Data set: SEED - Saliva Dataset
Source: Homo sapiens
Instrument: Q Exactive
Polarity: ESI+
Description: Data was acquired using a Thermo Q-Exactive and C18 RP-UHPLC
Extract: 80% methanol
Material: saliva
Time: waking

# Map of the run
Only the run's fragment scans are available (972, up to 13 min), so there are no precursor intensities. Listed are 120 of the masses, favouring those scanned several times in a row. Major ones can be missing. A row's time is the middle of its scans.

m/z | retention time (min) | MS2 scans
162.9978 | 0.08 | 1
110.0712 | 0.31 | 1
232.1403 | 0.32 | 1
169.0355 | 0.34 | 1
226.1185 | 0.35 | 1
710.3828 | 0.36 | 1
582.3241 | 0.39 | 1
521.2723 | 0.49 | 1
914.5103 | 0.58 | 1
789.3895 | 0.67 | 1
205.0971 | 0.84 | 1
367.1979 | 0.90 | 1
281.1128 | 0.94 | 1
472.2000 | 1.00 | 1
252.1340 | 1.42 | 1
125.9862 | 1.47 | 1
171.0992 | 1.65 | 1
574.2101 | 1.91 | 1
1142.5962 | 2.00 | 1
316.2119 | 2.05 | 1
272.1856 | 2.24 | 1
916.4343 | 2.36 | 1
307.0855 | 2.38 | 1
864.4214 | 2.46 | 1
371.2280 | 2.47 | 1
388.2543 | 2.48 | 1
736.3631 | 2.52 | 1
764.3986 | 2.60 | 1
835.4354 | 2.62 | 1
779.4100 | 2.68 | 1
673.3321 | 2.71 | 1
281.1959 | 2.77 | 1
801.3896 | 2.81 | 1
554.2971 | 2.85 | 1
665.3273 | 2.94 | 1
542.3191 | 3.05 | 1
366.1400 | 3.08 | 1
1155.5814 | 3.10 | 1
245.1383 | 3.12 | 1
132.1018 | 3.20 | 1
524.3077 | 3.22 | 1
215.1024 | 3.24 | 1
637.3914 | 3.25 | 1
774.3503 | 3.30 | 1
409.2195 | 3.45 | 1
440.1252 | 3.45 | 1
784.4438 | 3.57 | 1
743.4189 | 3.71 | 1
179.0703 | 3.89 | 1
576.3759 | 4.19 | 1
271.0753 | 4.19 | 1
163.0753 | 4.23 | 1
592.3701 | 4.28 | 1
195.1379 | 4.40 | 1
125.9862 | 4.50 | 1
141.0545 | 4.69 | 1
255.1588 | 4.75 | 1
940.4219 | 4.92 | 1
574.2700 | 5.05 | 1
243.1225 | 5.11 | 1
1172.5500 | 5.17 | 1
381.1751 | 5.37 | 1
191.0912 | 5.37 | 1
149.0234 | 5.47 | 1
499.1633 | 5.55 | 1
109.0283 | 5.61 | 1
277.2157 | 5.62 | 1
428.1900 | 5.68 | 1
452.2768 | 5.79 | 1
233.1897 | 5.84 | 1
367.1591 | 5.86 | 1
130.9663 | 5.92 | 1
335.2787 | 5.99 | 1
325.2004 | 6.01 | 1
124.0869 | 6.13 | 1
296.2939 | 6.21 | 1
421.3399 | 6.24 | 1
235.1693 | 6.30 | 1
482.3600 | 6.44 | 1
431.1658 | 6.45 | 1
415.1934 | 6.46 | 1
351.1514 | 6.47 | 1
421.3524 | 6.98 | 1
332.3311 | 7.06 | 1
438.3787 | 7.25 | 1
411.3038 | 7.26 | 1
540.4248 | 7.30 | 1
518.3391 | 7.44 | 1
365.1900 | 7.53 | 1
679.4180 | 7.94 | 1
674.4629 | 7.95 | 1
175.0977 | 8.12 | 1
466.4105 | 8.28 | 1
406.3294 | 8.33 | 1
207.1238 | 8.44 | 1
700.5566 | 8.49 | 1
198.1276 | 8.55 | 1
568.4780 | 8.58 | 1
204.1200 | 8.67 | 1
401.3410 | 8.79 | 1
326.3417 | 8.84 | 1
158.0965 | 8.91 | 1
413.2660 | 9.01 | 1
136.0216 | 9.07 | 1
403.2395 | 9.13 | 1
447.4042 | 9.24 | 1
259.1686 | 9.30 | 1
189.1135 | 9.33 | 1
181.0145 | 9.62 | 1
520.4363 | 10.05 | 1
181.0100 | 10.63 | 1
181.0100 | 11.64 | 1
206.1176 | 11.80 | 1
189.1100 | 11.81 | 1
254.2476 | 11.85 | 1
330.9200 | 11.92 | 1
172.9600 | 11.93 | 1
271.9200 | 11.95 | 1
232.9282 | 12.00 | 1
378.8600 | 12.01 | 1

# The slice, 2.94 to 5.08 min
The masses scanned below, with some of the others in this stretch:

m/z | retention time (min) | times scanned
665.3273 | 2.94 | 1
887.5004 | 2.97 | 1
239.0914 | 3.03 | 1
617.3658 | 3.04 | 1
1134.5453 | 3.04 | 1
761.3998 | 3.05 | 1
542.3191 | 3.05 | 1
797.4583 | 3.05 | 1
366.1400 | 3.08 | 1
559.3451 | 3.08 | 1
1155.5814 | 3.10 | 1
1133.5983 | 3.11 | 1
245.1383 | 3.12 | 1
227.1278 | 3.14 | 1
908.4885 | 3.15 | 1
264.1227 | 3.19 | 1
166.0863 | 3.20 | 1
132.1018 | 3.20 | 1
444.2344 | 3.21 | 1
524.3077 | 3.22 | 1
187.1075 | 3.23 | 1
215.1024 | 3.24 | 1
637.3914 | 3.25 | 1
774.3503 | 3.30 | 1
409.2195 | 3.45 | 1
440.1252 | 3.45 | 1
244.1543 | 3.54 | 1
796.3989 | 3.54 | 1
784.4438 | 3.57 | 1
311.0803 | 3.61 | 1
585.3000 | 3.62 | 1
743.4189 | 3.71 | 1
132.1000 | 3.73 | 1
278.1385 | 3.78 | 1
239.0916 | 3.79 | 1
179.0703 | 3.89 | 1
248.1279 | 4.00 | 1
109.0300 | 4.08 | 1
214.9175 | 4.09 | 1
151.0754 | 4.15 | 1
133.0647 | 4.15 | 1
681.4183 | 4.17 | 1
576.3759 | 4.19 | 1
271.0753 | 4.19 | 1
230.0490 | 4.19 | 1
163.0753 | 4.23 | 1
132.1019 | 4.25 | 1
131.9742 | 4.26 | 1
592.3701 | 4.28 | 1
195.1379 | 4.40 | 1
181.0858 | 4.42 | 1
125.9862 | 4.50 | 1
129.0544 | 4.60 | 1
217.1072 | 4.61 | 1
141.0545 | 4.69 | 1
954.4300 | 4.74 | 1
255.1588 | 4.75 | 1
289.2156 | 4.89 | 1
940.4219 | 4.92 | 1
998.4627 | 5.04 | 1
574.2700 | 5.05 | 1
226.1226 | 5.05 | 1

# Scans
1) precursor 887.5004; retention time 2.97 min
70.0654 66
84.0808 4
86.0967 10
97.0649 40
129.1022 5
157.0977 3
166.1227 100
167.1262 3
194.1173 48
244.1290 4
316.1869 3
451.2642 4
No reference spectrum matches. No confident formula. Low-mass fragments fit 166.1227 C10H16NO+, 97.0649 C6H9O+, 86.0967 C5H12N+, 70.0654 C4H8N+.

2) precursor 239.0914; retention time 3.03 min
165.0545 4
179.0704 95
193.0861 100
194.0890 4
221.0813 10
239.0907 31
Ion C12H15O5+, likely [M+H]+ of C12H14O5; structure open. Confidence 0.98.
Peak formulas, by exact mass:
  239.0907 = C12H15O5+ precursor
  221.0813 = C12H13O4+
  193.0861 = C11H13O3+
  179.0704 = C10H11O3+
Structure candidates for C12H14O5 [M+H]+, most likely first:
  3-carboxy-4-methyl-5-propylene-2-furanpropanoic acid, CC=Cc1oc(CCC(=O)O)c(C(=O)O)c1C: 0.19
  3,4-dimethyl-5-carboxyethyl-2-furanacrylic acid, Cc1c(C=CC(=O)O)oc(CCC(=O)O)c1C: 0.14
  CC1=CC(=O)C(CC(=O)O)(CC(=O)O)C(C)=C1: 0.04
  CC1=CC=C(C)C(CC(=O)O)(CC(=O)O)C1=O: 0.03
  other: 0.60

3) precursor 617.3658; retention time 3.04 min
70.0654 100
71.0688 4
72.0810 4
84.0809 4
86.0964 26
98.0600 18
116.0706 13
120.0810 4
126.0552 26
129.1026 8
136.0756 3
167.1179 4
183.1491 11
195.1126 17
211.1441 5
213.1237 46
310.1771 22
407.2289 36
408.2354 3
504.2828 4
Ion C31H49N6O7+, likely [M+H]+ of C31H48N6O7; structure open. Confidence 0.75.
Peak formulas, by exact mass:
  407.2289 = C20H31N4O5+
  310.1771 = C15H24N3O4+
  213.1237 = C10H17N2O3+
  211.1441 = C11H19N2O2+
  195.1126 = C10H15N2O2+
  183.1491 = C10H19N2O+
  129.1026 = C6H13N2O+
  126.0552 = C6H8NO2+
  120.0810 = C8H10N+
  116.0706 = C5H10NO2+
  98.0600 = C5H8NO+
  86.0964 = C5H12N+
  72.0810 = C4H10N+
  70.0654 = C4H8N+
Structure candidates for C31H48N6O7 [M+H]+, most likely first:
  CC(C)CC(N)C(=O)N1CCCC1C(=O)N1CCCC1C(=O)N1CCCC1C(=O)N1CCCC1C(=O)N1CCCC1C(=O)O: 0.16
  CCC(C)C(N)C(=O)N1CCCC1C(=O)N1CCCC1C(=O)N1CCCC1C(=O)N1CCCC1C(=O)N1CCCC1C(=O)O (in silico): 0.09
  CCC(C)C(N)C(=O)N1CCCC1C(=O)N1CCCC1C(=O)NC(CCCCN)C(=O)NC(Cc1ccc(O)cc1)C(=O)O: 0.04
  other: 0.71

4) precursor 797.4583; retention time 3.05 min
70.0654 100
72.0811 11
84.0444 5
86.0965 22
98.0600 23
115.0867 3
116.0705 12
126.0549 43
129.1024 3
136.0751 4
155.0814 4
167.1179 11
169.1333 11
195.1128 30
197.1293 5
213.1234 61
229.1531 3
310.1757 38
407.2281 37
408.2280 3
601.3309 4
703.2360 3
Ion C40H61N8O9+, likely [M+H]+ of C40H60N8O9; structure open. Confidence 0.83. Likely class: Carboxylic acids and derivatives.
Peak formulas, by exact mass:
  601.3309 = C25H45N8O9+
  310.1757 = C15H24N3O4+
  213.1234 = C10H17N2O3+
  197.1293 = C10H17N2O2+
  195.1128 = C10H15N2O2+
  169.1333 = C9H17N2O+
  167.1179 = C9H15N2O+
  155.0814 = C7H11N2O2+
  126.0549 = C6H8NO2+
  116.0705 = C5H10NO2+
  98.0600 = C5H8NO+
  86.0965 = C5H12N+
  84.0444 = C4H6NO+
  72.0811 = C4H10N+
  70.0654 = C4H8N+

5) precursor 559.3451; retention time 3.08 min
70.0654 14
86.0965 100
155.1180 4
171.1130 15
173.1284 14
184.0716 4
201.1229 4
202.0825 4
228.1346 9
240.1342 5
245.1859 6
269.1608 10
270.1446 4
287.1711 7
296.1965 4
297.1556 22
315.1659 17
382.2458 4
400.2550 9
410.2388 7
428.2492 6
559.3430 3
Ion C25H47N6O8+, likely [M+H]+ of C25H46N6O8; structure open. Confidence 0.99. Likely class: Carboxylic acids and derivatives.
Peak formulas, by exact mass:
  559.3430 = C25H47N6O8+ precursor
  428.2492 = C19H34N5O6+
  410.2388 = C19H32N5O5+
  400.2550 = C18H34N5O5+
  382.2458 = C18H32N5O4+
  315.1659 = C13H23N4O5+
  287.1711 = C12H23N4O4+
  269.1608 = C12H21N4O3+
  245.1859 = C12H25N2O3+
  240.1342 = C11H18N3O3+
  228.1346 = C10H18N3O3+
  202.0825 = C7H12N3O4+
  201.1229 = C9H17N2O3+
  173.1284 = C8H17N2O2+
  171.1130 = C8H15N2O2+
  155.1180 = C8H15N2O+
  86.0965 = C5H12N+
  70.0654 = C4H8N+

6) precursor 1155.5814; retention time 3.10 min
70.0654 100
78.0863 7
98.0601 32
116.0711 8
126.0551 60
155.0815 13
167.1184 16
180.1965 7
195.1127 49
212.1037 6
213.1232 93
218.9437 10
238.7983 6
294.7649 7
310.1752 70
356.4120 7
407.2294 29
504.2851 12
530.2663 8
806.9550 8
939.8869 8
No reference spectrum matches. No confident formula. Low-mass fragments fit 167.1184 C9H15N2O+, 155.0815 C7H11N2O2+, 126.0551 C6H8NO2+, 116.0711 C5H10NO2+, 98.0601 C5H8NO+, 70.0654 C4H8N+.

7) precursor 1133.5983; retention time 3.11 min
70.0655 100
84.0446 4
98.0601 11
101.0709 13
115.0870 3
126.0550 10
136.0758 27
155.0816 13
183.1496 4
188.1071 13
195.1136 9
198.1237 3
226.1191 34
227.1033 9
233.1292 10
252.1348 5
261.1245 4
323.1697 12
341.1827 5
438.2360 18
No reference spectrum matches. No confident formula. Low-mass fragments fit 155.0816 C7H11N2O2+, 136.0758 C8H10NO+, 126.0550 C6H8NO2+, 101.0709 C4H9N2O+, 98.0601 C5H8NO+, 70.0655 C4H8N+.

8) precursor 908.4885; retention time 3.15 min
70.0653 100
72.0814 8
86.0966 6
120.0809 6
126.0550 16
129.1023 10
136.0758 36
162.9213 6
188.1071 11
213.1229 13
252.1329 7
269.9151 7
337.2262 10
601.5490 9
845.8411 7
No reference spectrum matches. No confident formula. Low-mass fragments fit 136.0758 C8H10NO+, 129.1023 C6H13N2O+, 126.0550 C6H8NO2+, 120.0809 C8H10N+, 86.0966 C5H12N+, 72.0814 C4H10N+, 70.0653 C4H8N+.

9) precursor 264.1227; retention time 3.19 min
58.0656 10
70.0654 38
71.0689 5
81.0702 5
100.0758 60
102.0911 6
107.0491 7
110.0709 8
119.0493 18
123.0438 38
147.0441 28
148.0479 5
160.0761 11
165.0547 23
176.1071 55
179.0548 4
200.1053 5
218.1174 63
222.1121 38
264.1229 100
Ion C14H18NO4+, likely [M+H]+ of C14H17NO4; structure open. Confidence 0.98.
Peak formulas, by exact mass:
  264.1229 = C14H18NO4+ precursor
  222.1121 = C12H16NO3+
  218.1174 = C13H16NO2+
  176.1071 = C11H14NO+
  165.0547 = C9H9O3+
  160.0761 = C10H10NO+
  147.0441 = C9H7O2+
  123.0438 = C7H7O2+
  119.0493 = C8H7O+
  107.0491 = C7H7O+
  102.0911 = C5H12NO+
  100.0758 = C5H10NO+
  81.0702 = C6H9+
  70.0654 = C4H8N+
  58.0656 = C3H8N+
Structure candidates for C14H17NO4 [M+H]+, most likely first:
  CC(=O)C=C(C)NC(Cc1ccc(O)cc1)C(=O)O (in silico): 0.11
  other: 0.89

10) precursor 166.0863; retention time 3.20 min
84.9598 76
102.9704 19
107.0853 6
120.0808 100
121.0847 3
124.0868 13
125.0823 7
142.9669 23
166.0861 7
[M+H]+ of C9H11NO2, probably Phenylalanine, NC(Cc1ccccc1)C(=O)O. Much of the strong signal is not assigned to this ion.

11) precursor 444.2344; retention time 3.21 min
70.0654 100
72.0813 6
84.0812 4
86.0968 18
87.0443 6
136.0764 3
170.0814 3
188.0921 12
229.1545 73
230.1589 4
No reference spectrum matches. Candidate ion formulas, none certain: C20H34N3O8+, score 0.32. Low-mass fragments fit 87.0443 C4H7O2+, 86.0968 C5H12N+, 72.0813 C4H10N+, 70.0654 C4H8N+.

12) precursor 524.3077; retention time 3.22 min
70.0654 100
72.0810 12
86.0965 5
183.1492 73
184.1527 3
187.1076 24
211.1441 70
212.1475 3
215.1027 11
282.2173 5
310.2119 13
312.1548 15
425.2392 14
Ion C25H42N5O7+, likely [M+H]+ of C25H41N5O7; structure open. Confidence 0.96.
Peak formulas, by exact mass:
  425.2392 = C20H33N4O6+
  312.1548 = C14H22N3O5+
  310.2119 = C16H28N3O3+
  282.2173 = C15H28N3O2+
  215.1027 = C9H15N2O4+
  211.1441 = C11H19N2O2+
  187.1076 = C8H15N2O3+
  183.1492 = C10H19N2O+
  86.0965 = C5H12N+
  72.0810 = C4H10N+
  70.0654 = C4H8N+

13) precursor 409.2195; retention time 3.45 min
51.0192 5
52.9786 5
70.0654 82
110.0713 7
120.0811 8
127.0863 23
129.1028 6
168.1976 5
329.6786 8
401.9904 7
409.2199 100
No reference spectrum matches. Candidate ion formulas, none certain: C18H29N6O5+, score 0.15. Low-mass fragments fit 129.1028 C6H13N2O+, 127.0863 C6H11N2O+, 120.0811 C8H10N+, 110.0713 C5H8N3+, 70.0654 C4H8N+.

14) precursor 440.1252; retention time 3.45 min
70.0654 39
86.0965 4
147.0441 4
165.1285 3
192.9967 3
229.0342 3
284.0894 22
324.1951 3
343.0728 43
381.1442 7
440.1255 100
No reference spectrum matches. No confident formula. Low-mass fragments fit 86.0965 C5H12N+, 70.0654 C4H8N+.

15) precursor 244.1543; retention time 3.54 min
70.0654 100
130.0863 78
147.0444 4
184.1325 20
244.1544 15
Composition C12H22NO4+; not identified further. Confidence 1.00.
Peak formulas, by exact mass:
  244.1544 = C12H22NO4+ precursor
  184.1325 = C10H18NO2+
  130.0863 = C6H12NO2+
  70.0654 = C4H8N+

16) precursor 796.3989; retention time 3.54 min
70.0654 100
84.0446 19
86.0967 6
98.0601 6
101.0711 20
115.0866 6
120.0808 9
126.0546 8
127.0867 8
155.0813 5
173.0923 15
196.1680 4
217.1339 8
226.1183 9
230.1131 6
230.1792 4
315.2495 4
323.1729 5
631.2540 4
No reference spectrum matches. No confident formula. Low-mass fragments fit 173.0923 C7H13N2O3+, 155.0813 C7H11N2O2+, 127.0867 C6H11N2O+, 120.0808 C8H10N+, 115.0866 C5H11N2O+, 101.0711 C4H9N2O+, 98.0601 C5H8NO+, 86.0967 C5H12N+, 84.0446 C4H6NO+, 70.0654 C4H8N+.

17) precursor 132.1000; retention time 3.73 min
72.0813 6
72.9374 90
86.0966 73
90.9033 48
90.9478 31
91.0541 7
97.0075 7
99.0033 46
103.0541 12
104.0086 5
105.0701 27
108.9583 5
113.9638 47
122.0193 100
Ion C6H14NO2+, likely [M+H]+ of C6H13NO2; structure open. Much of the strong signal is not assigned to this ion.

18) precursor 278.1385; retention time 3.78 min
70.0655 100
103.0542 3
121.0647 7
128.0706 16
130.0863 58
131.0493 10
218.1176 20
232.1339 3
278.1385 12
Ion C15H20NO4+, likely [M+H]+ of C15H19NO4; structure open. Confidence 0.99.
Peak formulas, by exact mass:
  278.1385 = C15H20NO4+ precursor
  218.1176 = C13H16NO2+
  131.0493 = C9H7O+
  130.0863 = C6H12NO2+
  128.0706 = C6H10NO2+
  121.0647 = C8H9O+
  70.0655 = C4H8N+
Structure candidates for C15H19NO4 [M+H]+, most likely first:
  COC(=O)C1CCCN1C(=O)C(O)Cc1ccccc1 (in silico): 0.21
  other: 0.79

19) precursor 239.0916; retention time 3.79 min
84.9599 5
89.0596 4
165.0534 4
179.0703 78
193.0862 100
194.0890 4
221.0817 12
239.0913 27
Ion C12H15O5+, likely [M+H]+ of C12H14O5; structure open. Confidence 0.97.
Peak formulas, by exact mass:
  239.0913 = C12H15O5+ precursor
  221.0817 = C12H13O4+
  193.0862 = C11H13O3+
  179.0703 = C10H11O3+
Structure candidates for C12H14O5 [M+H]+, most likely first:
  3-carboxy-4-methyl-5-propylene-2-furanpropanoic acid, CC=Cc1oc(CCC(=O)O)c(C(=O)O)c1C: 0.19
  3,4-dimethyl-5-carboxyethyl-2-furanacrylic acid, Cc1c(C=CC(=O)O)oc(CCC(=O)O)c1C: 0.14
  CC1=CC(=O)C(CC(=O)O)(CC(=O)O)C(C)=C1: 0.04
  CC1=CC=C(C)C(CC(=O)O)(CC(=O)O)C1=O: 0.03
  other: 0.60

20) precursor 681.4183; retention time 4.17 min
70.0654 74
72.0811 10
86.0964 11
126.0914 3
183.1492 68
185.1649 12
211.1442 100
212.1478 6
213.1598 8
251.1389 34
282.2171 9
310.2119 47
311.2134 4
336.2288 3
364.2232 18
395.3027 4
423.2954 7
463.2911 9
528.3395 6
Ion C33H57N6O9+, likely [M+H]+ of C33H56N6O9; structure open. Confidence 0.94. Likely class: Carboxylic acids and derivatives.
Peak formulas, by exact mass:
  528.3395 = C25H46N5O7+
  364.2232 = C19H30N3O4+
  310.2119 = C16H28N3O3+
  282.2171 = C15H28N3O2+
  251.1389 = C13H19N2O3+
  213.1598 = C11H21N2O2+
  211.1442 = C11H19N2O2+
  185.1649 = C10H21N2O+
  183.1492 = C10H19N2O+
  86.0964 = C5H12N+
  72.0811 = C4H10N+
  70.0654 = C4H8N+

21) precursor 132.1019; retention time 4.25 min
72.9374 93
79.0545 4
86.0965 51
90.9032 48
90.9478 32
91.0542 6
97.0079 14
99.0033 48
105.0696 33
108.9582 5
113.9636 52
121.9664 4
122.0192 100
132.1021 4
Composition C6H14NO2+; not identified further. Much of the strong signal is not assigned to this ion.

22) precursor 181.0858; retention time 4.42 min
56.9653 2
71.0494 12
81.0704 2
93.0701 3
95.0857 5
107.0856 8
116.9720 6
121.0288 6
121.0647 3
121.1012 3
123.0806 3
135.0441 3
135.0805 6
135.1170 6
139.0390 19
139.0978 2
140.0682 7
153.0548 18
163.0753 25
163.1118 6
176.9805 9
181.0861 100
Ion C10H13O3+, likely [M+H]+ of C10H12O3; structure open. Confidence 0.77.
Peak formulas, by exact mass:
  181.0861 = C10H13O3+ precursor
  163.0753 = C10H11O2+
  153.0548 = C8H9O3+
  139.0390 = C7H7O3+
  135.0805 = C9H11O+
  135.0441 = C8H7O2+
  123.0806 = C8H11O+
  121.0647 = C8H9O+
  121.0288 = C7H5O2+
  107.0856 = C8H11+
  95.0857 = C7H11+
  93.0701 = C7H9+
  81.0704 = C6H9+
  71.0494 = C4H7O+
Structure candidates for C10H12O3 [M+H]+, most likely first:
  1-(2,4-Dihydroxyphenyl)-1-butanone, CCCC(=O)c1ccc(O)cc1O: 0.07
  4-hydroxy-6-[(E)-pent-1-enyl]pyran-2-one, CCCC=Cc1cc(O)cc(=O)o1: 0.05
  other: 0.88

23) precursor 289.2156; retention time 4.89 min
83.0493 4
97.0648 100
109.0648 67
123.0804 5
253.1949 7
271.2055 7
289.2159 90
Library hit: Testosterone; C19H28O2; [M+H]+; CC12CCC(=O)C=C1CCC1C2CCC2(C)C(O)CCC12. No standard was run, so an isomer is possible.
Peak formulas, by exact mass:
  289.2159 = C19H29O2+ precursor
  271.2055 = C19H27O+
  253.1949 = C19H25+
  123.0804 = C8H11O+
  109.0648 = C7H9O+
  97.0648 = C6H9O+
  83.0493 = C5H7O+

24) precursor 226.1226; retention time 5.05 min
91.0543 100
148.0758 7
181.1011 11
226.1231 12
Composition C15H16NO+; not identified further. Confidence 1.00.
Peak formulas, by exact mass:
  226.1231 = C15H16NO+ precursor
  181.1011 = C14H13+
  148.0758 = C9H10NO+
  91.0543 = C7H7+

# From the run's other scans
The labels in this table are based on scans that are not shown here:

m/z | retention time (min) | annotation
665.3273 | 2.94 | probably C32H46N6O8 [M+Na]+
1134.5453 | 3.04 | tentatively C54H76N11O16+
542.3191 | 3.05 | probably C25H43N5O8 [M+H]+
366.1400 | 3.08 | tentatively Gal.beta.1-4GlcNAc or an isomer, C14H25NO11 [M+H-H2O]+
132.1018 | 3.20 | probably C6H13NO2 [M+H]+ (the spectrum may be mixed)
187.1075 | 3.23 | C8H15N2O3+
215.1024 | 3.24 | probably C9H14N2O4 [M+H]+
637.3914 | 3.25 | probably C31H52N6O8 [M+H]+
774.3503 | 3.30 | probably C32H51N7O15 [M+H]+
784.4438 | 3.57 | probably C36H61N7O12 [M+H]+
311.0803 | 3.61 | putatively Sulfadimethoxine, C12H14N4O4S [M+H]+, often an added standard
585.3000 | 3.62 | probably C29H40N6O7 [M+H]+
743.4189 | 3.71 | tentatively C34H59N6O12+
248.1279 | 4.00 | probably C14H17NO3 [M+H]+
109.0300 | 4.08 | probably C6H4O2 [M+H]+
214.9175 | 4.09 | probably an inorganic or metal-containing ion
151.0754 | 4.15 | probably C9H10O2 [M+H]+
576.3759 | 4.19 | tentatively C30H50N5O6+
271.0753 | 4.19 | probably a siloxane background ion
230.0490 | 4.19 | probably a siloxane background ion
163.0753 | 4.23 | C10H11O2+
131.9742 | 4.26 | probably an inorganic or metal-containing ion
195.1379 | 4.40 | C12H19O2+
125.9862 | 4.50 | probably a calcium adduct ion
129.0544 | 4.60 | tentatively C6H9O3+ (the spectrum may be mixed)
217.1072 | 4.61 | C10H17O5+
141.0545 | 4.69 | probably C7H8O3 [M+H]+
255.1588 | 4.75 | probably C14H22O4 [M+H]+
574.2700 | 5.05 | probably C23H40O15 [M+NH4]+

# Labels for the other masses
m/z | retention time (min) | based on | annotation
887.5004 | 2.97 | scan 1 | unlabelled
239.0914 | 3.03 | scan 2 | probably C12H14O5 [M+H]+
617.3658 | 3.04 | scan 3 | probably C31H48N6O7 [M+H]+
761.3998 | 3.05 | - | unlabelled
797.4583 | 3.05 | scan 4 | probably C40H60N8O9 [M+H]+
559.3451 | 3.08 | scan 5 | probably C25H46N6O8 [M+H]+
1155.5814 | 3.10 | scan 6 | unlabelled
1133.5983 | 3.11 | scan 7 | unlabelled
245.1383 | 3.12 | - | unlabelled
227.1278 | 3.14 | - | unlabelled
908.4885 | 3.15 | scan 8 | unlabelled
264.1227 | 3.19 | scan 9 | probably C14H17NO4 [M+H]+
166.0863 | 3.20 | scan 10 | likely Phenylalanine, C9H11NO2 [M+H]+ (the spectrum may be mixed)
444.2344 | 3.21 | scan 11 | unlabelled
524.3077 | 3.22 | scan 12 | probably C25H41N5O7 [M+H]+
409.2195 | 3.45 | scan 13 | unlabelled
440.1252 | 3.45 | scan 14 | unlabelled
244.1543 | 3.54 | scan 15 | C12H22NO4+
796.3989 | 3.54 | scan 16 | unlabelled
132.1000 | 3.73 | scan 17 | probably C6H13NO2 [M+H]+ (the spectrum may be mixed)
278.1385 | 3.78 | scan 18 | probably C15H19NO4 [M+H]+
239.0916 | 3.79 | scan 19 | probably C12H14O5 [M+H]+
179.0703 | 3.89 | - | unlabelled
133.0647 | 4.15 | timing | probably [M+H-H2O]+ of the molecule that gives 151.0754 (C9H10O2)
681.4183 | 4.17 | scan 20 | probably C33H56N6O9 [M+H]+
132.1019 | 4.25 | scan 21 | probably C6H14NO2+ (the spectrum may be mixed)
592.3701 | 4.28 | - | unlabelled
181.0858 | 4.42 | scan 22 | probably C10H12O3 [M+H]+
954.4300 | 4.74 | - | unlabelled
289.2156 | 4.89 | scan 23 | putatively Testosterone, C19H28O2 [M+H]+
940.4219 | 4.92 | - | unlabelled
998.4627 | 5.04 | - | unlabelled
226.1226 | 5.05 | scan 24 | C15H16NO+

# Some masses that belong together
- At 4.15 min, 2 masses probably come from one molecule, C9H10O2: 151.0754 [M+H]+ and 133.0647 [M+H-H2O]+.